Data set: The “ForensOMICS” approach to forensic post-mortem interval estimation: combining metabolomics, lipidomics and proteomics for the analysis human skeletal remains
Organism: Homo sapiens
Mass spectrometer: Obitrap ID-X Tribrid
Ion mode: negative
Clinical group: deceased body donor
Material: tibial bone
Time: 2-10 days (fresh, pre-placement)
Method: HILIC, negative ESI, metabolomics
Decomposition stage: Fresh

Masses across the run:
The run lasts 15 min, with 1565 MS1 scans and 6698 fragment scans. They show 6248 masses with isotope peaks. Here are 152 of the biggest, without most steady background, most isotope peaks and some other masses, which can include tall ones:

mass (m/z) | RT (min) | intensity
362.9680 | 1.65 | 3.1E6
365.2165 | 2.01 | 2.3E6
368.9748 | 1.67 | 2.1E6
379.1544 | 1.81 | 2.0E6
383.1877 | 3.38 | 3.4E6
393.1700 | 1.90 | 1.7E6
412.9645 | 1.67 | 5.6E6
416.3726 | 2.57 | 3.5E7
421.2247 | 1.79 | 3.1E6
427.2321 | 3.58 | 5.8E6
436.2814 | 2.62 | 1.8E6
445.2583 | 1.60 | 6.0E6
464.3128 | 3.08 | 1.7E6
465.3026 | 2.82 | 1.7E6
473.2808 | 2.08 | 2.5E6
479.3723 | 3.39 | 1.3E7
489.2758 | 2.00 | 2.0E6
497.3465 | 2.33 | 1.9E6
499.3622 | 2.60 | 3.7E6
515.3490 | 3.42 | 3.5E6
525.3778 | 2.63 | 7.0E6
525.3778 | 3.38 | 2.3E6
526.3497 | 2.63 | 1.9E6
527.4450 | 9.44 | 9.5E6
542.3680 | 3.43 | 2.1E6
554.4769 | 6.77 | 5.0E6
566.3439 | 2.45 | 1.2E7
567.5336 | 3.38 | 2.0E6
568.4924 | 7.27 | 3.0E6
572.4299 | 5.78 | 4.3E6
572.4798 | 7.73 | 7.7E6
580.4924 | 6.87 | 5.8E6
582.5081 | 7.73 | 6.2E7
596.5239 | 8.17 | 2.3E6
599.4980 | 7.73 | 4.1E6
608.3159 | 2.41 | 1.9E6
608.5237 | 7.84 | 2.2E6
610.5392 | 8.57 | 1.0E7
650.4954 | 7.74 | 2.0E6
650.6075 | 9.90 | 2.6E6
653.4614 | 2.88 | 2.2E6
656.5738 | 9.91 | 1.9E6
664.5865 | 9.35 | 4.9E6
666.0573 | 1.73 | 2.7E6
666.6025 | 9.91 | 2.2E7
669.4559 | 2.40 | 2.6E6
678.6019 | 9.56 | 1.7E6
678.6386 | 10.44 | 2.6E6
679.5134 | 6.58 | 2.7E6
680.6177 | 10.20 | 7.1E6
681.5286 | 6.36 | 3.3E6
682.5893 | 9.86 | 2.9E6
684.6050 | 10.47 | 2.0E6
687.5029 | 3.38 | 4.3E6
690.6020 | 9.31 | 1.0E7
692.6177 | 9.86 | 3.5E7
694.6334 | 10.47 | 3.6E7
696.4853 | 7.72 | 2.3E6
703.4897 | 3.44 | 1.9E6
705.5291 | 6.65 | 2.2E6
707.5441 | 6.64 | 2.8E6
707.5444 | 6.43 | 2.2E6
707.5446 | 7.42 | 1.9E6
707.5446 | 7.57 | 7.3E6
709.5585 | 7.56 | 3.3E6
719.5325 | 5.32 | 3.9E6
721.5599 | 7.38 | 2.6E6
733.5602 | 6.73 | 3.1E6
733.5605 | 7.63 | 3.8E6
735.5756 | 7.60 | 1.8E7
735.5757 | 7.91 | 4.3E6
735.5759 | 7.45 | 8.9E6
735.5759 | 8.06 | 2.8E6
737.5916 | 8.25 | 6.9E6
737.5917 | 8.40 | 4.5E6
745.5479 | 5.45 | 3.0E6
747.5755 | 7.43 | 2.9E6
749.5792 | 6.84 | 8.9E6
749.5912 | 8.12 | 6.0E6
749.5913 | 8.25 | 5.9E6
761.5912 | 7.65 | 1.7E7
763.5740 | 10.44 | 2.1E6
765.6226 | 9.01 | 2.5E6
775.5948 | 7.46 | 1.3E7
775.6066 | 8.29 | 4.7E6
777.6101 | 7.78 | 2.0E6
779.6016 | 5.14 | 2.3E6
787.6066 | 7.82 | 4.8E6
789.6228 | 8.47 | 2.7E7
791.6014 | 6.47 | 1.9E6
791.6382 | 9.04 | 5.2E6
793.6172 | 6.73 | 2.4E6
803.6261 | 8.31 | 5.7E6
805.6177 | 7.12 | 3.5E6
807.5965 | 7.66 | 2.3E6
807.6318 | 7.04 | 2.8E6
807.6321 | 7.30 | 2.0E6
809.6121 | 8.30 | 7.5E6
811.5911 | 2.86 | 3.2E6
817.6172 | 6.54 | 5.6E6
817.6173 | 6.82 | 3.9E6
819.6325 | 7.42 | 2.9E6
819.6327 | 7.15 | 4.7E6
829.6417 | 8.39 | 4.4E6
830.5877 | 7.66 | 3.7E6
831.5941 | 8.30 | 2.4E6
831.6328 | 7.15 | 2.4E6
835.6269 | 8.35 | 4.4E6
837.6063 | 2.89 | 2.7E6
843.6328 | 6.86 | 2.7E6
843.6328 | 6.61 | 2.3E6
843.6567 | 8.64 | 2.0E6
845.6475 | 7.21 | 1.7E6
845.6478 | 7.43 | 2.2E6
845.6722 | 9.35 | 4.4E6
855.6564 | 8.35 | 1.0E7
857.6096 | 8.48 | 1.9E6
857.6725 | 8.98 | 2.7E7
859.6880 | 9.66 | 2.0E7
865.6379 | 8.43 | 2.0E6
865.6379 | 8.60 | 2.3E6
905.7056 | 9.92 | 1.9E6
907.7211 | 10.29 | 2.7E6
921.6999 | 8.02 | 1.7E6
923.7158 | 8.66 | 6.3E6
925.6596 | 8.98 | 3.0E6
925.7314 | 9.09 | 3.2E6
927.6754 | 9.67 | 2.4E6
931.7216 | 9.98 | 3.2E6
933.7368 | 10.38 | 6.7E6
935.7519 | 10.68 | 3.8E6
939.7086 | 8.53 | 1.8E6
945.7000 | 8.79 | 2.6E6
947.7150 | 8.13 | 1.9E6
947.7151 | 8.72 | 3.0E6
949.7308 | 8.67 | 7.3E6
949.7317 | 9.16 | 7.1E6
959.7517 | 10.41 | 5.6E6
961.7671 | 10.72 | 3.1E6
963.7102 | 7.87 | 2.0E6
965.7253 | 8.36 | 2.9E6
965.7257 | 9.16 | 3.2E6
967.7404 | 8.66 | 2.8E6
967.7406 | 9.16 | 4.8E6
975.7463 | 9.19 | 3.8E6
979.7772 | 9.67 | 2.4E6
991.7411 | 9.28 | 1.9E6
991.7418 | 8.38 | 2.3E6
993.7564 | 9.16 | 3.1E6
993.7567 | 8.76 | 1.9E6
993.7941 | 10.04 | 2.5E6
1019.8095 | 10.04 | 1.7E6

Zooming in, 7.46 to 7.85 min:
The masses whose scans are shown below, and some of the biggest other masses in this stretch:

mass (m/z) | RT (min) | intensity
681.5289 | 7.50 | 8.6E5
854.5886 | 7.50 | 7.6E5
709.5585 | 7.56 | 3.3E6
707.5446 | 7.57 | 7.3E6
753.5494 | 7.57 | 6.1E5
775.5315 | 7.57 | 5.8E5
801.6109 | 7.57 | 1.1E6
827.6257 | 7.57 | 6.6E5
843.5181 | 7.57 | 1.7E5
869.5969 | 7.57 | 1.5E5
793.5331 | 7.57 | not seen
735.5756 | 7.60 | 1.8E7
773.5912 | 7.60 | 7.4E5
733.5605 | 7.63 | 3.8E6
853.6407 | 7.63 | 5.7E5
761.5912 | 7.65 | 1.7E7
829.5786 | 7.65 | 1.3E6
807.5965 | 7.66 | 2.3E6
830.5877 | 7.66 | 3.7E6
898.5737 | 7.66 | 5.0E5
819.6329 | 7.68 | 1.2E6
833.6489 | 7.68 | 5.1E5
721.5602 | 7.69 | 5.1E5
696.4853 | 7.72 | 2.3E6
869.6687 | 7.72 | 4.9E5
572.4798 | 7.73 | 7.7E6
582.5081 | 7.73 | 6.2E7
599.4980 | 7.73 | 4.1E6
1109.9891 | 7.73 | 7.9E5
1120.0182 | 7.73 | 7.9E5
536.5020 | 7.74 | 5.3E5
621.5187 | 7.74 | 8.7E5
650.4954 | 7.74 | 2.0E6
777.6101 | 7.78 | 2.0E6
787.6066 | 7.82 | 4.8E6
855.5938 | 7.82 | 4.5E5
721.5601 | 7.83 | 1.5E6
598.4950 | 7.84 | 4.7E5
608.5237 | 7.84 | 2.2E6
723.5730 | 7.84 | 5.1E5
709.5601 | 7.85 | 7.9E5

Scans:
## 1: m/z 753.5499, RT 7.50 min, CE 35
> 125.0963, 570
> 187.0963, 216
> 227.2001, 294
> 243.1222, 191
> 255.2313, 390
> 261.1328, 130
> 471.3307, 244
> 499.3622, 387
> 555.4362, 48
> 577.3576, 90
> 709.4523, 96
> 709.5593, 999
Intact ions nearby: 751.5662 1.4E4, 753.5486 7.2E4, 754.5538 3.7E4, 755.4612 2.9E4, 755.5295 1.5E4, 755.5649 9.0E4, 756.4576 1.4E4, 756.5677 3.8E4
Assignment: The ion is C43H77O10-. (p = 0.95). Likely class: Glycerolipids.
Peak formulas, by exact mass: 709.5593 C42H77O8- loss of CO2; 499.3622 C28H51O7-; 471.3307 C26H47O7-; 261.1328 C12H21O6-; 255.2313 C16H31O2-; 243.1222 C12H19O5-; 227.2001 C14H27O2-; 187.0963 C9H15O4-; 125.0963 C8H13O-

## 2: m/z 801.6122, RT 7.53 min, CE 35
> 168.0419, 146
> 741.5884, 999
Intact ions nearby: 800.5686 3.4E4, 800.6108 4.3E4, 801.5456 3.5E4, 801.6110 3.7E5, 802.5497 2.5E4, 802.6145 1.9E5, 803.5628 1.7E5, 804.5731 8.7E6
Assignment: Likely the lipid SM 38:2;O2 (C43H85N2O6P, [M+HCOO]-). (p = 0.79).
Peak formulas, by exact mass: 741.5884 C42H82N2O6P- loss of C2H4O2; 168.0419 C4H11NO4P-

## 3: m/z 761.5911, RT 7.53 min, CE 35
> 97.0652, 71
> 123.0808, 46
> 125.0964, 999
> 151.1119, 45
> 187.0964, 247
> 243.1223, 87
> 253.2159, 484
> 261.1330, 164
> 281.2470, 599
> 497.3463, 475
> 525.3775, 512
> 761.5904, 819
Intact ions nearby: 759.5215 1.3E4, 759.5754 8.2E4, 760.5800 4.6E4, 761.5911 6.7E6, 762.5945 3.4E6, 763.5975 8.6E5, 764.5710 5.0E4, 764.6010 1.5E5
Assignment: Ion formula probably C46H81O8-.
Peak formulas, by exact mass: 761.5904 C46H81O8- precursor; 525.3775 C30H53O7-; 497.3463 C28H49O7-; 281.2470 C18H33O2-; 261.1330 C12H21O6-; 253.2159 C16H29O2-; 243.1223 C12H19O5-; 187.0964 C9H15O4-; 151.1119 C10H15O-; 125.0964 C8H13O-; 123.0808 C8H11O-; 97.0652 C6H9O-

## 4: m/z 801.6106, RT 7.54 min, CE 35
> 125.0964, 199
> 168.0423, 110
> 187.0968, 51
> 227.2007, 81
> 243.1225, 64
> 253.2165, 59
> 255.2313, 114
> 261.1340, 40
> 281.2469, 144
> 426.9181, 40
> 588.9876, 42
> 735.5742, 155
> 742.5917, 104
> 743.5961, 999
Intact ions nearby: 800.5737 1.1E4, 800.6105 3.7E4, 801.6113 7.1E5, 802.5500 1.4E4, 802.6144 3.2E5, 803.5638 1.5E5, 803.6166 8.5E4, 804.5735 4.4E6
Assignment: C44H86N2O8P-; most likely C42H83N2O6P as [M+CH3COO]-. No structure assigned.

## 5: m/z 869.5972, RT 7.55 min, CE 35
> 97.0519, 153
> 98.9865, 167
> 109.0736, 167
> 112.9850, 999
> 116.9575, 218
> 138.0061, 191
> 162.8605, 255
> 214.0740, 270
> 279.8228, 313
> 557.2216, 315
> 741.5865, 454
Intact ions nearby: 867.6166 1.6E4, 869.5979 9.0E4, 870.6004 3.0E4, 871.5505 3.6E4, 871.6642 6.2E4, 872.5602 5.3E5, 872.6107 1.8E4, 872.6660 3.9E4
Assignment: Appears at about the same time as scan 2, and the two masses fit one molecule, C43H85N2O6P, as [M+HCOO]- there and [M+HCOO+HCOONa]- here. The ion is then C45H87N2NaO10P-.
Peak formulas, by exact mass: 214.0740 C12H10N2O2-•; 112.9850 C2H2NaO4-; 109.0736 C4H10N2Na-

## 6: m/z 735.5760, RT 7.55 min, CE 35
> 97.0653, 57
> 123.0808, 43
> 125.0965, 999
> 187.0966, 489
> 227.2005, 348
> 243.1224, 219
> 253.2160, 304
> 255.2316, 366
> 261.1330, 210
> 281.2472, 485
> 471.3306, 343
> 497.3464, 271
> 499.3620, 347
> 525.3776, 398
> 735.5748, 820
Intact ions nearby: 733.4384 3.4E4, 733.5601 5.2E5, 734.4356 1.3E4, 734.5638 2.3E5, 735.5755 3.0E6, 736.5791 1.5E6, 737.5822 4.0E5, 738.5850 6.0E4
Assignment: The ion is C44H79O8-. (p = 0.99). Likely class: Glycerolipids.
Peak formulas, by exact mass: 735.5748 C44H79O8- precursor; 525.3776 C30H53O7-; 499.3620 C28H51O7-; 497.3464 C28H49O7-; 471.3306 C26H47O7-; 281.2472 C18H33O2-; 261.1330 C12H21O6-; 255.2316 C16H31O2-; 253.2160 C16H29O2-; 243.1224 C12H19O5-; 227.2005 C14H27O2-; 187.0966 C9H15O4-; 125.0965 C8H13O-; 123.0808 C8H11O-; 97.0653 C6H9O-

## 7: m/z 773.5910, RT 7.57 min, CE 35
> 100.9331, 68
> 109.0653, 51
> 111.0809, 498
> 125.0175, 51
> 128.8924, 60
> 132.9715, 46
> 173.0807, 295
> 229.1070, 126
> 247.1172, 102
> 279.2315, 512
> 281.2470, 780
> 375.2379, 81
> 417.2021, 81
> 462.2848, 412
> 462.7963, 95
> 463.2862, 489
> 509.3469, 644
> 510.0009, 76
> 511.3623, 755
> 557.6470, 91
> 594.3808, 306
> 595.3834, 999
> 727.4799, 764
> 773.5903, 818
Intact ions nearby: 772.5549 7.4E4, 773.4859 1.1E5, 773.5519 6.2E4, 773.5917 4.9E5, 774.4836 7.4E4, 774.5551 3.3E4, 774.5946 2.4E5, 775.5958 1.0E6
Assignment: The ion is C47H81O8-. (p = 0.95). Likely class: Glycerolipids.
Peak formulas, by exact mass: 773.5903 C47H81O8- precursor; 511.3623 C29H51O7-; 509.3469 C29H49O7-; 375.2379 C19H35O7-; 281.2470 C18H33O2-; 279.2315 C18H31O2-; 247.1172 C11H19O6-; 229.1070 C11H17O5-; 173.0807 C8H13O4-; 111.0809 C7H11O-; 109.0653 C7H9O-

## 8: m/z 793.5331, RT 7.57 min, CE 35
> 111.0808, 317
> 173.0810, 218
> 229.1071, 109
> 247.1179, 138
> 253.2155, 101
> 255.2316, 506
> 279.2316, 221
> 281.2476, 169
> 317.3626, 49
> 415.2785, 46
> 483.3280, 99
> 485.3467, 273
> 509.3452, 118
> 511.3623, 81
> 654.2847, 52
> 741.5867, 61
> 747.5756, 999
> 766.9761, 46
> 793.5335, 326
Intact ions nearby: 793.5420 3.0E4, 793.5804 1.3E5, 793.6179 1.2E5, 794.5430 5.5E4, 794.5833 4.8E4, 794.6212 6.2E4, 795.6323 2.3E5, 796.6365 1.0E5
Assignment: No formula scored well. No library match.

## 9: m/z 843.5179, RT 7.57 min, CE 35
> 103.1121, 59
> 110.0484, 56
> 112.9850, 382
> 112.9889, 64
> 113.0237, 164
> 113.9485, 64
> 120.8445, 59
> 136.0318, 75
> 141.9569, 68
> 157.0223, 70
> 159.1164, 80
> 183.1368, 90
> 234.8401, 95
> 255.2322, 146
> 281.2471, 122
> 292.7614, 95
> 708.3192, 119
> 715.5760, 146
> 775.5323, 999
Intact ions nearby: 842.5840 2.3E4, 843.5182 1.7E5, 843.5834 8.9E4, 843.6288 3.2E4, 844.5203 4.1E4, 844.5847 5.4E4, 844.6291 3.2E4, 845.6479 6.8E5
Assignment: No formula scored well. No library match.

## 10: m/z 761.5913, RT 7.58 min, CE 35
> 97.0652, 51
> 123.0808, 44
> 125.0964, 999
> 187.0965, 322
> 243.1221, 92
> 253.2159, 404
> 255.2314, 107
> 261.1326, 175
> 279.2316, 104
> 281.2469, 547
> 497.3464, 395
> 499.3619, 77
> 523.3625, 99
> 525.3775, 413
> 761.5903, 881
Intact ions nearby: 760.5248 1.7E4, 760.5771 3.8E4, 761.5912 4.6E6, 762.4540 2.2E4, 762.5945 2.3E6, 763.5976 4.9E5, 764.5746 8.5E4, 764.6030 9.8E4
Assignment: Ion formula probably C46H81O8-.
Peak formulas, by exact mass: 761.5903 C46H81O8- precursor; 525.3775 C30H53O7-; 523.3625 C30H51O7-; 499.3619 C28H51O7-; 497.3464 C28H49O7-; 281.2469 C18H33O2-; 279.2316 C18H31O2-; 261.1326 C12H21O6-; 255.2314 C16H31O2-; 253.2159 C16H29O2-; 243.1221 C12H19O5-; 187.0965 C9H15O4-; 125.0964 C8H13O-; 123.0808 C8H11O-; 97.0652 C6H9O-

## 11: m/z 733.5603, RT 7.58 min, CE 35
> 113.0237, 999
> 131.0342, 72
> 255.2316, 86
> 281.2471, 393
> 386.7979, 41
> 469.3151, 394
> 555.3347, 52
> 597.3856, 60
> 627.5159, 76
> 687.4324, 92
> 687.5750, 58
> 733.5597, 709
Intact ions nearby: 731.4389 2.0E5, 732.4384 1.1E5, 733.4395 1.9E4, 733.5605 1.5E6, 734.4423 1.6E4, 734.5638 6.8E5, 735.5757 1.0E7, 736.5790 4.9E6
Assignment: C44H77O8-; most likely C44H78O8 as [M-H]-. No structure assigned. (p = 0.81). Likely class: Glycerolipids.
Peak formulas, by exact mass: 733.5597 C44H77O8- precursor; 627.5159 C37H71O7-; 469.3151 C26H45O7-; 281.2471 C18H33O2-; 255.2316 C16H31O2-; 131.0342 C5H7O4-; 113.0237 C5H5O3-

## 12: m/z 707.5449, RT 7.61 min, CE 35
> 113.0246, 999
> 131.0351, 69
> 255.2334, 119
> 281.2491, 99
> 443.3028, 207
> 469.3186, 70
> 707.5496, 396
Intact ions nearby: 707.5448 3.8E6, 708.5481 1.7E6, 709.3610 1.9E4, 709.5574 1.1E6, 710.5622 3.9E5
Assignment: Appears at about the same time as scan 1, and together they fit one molecule, C42H76O8, as [M+HCOO]- there and [M-H]- here. That would make the ion C42H75O8-.
Peak formulas, by exact mass: 707.5496 C42H75O8- precursor; 131.0351 C5H7O4-; 113.0246 C5H5O3-

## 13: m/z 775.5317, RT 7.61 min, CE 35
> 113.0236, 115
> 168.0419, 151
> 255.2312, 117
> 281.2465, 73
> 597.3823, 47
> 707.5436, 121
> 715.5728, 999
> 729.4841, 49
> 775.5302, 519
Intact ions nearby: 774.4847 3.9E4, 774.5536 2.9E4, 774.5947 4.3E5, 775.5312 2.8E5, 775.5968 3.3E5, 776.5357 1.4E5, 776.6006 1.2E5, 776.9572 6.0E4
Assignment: Elutes with scan 1, and the two masses fit one molecule, C42H76O8, as [M+HCOO]- there and [M-H+HCOONa]- here. So this ion is probably C43H76NaO10-.

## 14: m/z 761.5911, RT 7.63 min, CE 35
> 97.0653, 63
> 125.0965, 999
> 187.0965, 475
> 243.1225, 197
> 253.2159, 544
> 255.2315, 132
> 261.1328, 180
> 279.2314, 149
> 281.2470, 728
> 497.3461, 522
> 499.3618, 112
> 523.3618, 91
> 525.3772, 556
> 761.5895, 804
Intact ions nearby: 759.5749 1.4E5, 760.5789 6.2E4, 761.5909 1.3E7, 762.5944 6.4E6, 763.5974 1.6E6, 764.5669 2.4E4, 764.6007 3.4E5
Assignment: Ion formula probably C46H81O8-.
Peak formulas, by exact mass: 761.5895 C46H81O8- precursor; 525.3772 C30H53O7-; 523.3618 C30H51O7-; 499.3618 C28H51O7-; 497.3461 C28H49O7-; 281.2470 C18H33O2-; 279.2314 C18H31O2-; 261.1328 C12H21O6-; 255.2315 C16H31O2-; 253.2159 C16H29O2-; 243.1225 C12H19O5-; 187.0965 C9H15O4-; 125.0965 C8H13O-; 97.0653 C6H9O-

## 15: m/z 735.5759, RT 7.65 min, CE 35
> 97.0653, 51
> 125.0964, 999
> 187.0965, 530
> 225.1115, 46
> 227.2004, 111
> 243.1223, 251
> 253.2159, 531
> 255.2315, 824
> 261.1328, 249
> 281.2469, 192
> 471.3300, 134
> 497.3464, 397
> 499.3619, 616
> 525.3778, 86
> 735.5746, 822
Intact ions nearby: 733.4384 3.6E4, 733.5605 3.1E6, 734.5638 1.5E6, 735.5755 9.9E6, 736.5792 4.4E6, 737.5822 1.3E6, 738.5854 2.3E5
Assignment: The ion is C44H79O8-. (p = 0.99).
Peak formulas, by exact mass: 735.5746 C44H79O8- precursor; 525.3778 C30H53O7-; 499.3619 C28H51O7-; 497.3464 C28H49O7-; 471.3300 C26H47O7-; 281.2469 C18H33O2-; 261.1328 C12H21O6-; 255.2315 C16H31O2-; 253.2159 C16H29O2-; 243.1223 C12H19O5-; 227.2004 C14H27O2-; 225.1115 C12H17O4-; 187.0965 C9H15O4-; 125.0964 C8H13O-; 97.0653 C6H9O-

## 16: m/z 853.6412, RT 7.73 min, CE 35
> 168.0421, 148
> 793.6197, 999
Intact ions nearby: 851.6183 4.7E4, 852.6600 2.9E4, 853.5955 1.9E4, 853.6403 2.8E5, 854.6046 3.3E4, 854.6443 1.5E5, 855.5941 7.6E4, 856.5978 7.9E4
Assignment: The ion is C48H90N2O8P-. (p = 0.99).
Peak formulas, by exact mass: 793.6197 C46H86N2O6P- loss of C2H4O2; 168.0421 C4H11NO4P-

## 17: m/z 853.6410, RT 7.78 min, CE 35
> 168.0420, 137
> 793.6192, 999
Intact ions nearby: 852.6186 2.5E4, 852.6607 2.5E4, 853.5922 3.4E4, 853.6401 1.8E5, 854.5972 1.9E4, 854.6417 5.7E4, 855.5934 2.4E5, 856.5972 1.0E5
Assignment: Likely the lipid PE-Cer 44:4;O2 (C46H87N2O6P, [M+CH3COO]-). (p = 0.74).
Peak formulas, by exact mass: 793.6192 C46H86N2O6P- loss of C2H4O2; 168.0420 C4H11NO4P-

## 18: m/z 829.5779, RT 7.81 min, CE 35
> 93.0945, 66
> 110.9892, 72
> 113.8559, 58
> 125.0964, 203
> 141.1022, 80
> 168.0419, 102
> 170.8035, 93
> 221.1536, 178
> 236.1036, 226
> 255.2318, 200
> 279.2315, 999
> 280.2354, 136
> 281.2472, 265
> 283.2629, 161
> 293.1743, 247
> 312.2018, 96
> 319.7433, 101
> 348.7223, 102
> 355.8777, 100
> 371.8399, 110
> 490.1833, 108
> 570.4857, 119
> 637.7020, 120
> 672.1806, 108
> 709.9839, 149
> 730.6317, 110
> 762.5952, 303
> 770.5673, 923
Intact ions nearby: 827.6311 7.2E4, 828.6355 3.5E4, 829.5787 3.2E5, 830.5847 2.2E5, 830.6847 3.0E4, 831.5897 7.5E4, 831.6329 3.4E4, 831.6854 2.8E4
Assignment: This mass peaks at the same time as that of scan 3, and together they fit one molecule, C46H82O8, as [M-H]- there and [M-H+HCOONa]- here. That would make the ion C47H82NaO10-.
Peak formulas, by exact mass: 770.5673 C47H78O8-•; 762.5952 C46H82O8-•; 293.1743 C17H25O4-; 283.2629 C18H35O2-; 281.2472 C18H33O2-; 279.2315 C18H31O2-; 255.2318 C16H31O2-; 236.1036 C13H16O4-•; 221.1536 C14H21O2-; 168.0419 C8H8O4-•; 125.0964 C8H13O-

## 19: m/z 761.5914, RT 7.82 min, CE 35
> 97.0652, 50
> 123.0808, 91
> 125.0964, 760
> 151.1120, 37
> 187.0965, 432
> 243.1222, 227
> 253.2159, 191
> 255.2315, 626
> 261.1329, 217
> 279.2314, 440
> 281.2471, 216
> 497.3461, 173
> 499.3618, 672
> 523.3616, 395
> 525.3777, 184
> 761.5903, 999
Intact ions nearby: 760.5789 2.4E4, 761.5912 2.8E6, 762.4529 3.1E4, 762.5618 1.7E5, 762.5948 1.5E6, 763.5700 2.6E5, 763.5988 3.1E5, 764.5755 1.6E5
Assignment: Ion formula probably C46H81O8-.
Peak formulas, by exact mass: 761.5903 C46H81O8- precursor; 525.3777 C30H53O7-; 523.3616 C30H51O7-; 499.3618 C28H51O7-; 497.3461 C28H49O7-; 281.2471 C18H33O2-; 279.2314 C18H31O2-; 261.1329 C12H21O6-; 255.2315 C16H31O2-; 253.2159 C16H29O2-; 243.1222 C12H19O5-; 187.0965 C9H15O4-; 151.1120 C10H15O-; 125.0964 C8H13O-; 123.0808 C8H11O-; 97.0652 C6H9O-

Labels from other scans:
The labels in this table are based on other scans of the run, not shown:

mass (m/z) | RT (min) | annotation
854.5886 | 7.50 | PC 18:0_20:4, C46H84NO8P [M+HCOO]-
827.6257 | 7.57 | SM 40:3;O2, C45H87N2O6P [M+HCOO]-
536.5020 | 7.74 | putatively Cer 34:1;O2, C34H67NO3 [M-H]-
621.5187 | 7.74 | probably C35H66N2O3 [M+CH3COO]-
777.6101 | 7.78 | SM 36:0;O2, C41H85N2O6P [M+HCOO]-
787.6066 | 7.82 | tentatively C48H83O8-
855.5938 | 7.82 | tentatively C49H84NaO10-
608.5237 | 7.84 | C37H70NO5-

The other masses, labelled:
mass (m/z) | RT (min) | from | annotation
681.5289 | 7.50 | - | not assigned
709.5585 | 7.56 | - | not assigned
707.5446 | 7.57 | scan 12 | tentatively C42H75O8-, which with 753.5494 and 775.5315 fits [M-H]- of C42H76O8
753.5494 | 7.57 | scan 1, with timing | probably [M+HCOO]- of the molecule that gives 707.5446 (tentatively C42H76O8)
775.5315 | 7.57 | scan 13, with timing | probably [M-H+HCOONa]- of the molecule that gives 707.5446 (tentatively C42H76O8)
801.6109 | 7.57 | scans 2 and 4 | likely SM 38:2;O2, C43H85N2O6P [M+HCOO]-
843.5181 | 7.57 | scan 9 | not assigned
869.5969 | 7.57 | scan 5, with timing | probably [M+HCOO+HCOONa]- of the molecule that gives 801.6109 (likely SM 38:2;O2)
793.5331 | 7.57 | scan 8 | not assigned
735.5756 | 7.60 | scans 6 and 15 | C44H79O8-
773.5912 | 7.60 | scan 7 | C47H81O8-
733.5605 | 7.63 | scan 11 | probably C44H78O8 [M-H]-
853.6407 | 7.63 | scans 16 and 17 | likely PE-Cer 44:4;O2, C46H87N2O6P [M+CH3COO]-
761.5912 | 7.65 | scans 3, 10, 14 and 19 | tentatively C46H81O8-, which with 807.5965 and 829.5786 fits [M-H]- of C46H82O8
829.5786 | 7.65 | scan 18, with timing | probably [M-H+HCOONa]- of the molecule that gives 761.5912 (tentatively C46H82O8)
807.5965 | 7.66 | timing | probably [M+HCOO]- of the molecule that gives 761.5912 (tentatively C46H82O8)
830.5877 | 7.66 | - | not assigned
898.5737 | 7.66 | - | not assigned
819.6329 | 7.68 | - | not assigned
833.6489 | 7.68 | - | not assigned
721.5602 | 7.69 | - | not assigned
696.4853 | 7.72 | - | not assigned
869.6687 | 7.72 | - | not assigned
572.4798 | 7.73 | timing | probably [M+Cl]- of the molecule that gives 536.5020 (putatively Cer 34:1;O2)
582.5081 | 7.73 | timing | probably [M+HCOO]- of the molecule that gives 536.5020 (putatively Cer 34:1;O2)
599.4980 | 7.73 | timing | probably [M+NO3]- of the molecule that gives 536.5020 (putatively Cer 34:1;O2)
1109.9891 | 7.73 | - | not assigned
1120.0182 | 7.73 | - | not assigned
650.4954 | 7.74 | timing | probably [M+CF3COO]- of the molecule that gives 536.5020 (putatively Cer 34:1;O2)
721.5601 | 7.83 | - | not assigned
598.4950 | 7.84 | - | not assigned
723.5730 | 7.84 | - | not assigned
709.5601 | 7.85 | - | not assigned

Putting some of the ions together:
- At 7.57 min, 2 masses probably come from one molecule, likely SM 38:2;O2 (C43H85N2O6P): 801.6109 [M+HCOO]- and 869.5969 [M+HCOO+HCOONa]-.
- At 7.57 min, 3 masses probably come from one molecule, C42H76O8: 707.5446 [M-H]-, 753.5494 [M+HCOO]- and 775.5315 [M-H+HCOONa]-.
- At 7.65 min, 3 masses probably come from one molecule, C46H82O8: 761.5912 [M-H]-, 807.5965 [M+HCOO]- and 829.5786 [M-H+HCOONa]-.
- At 7.74 min, 5 masses probably come from one molecule, putatively Cer 34:1;O2 (C34H67NO3): 536.5020 [M-H]-, 582.5081 [M+HCOO]-, 572.4798 [M+Cl]-, 599.4980 [M+NO3]- and 650.4954 [M+CF3COO]-.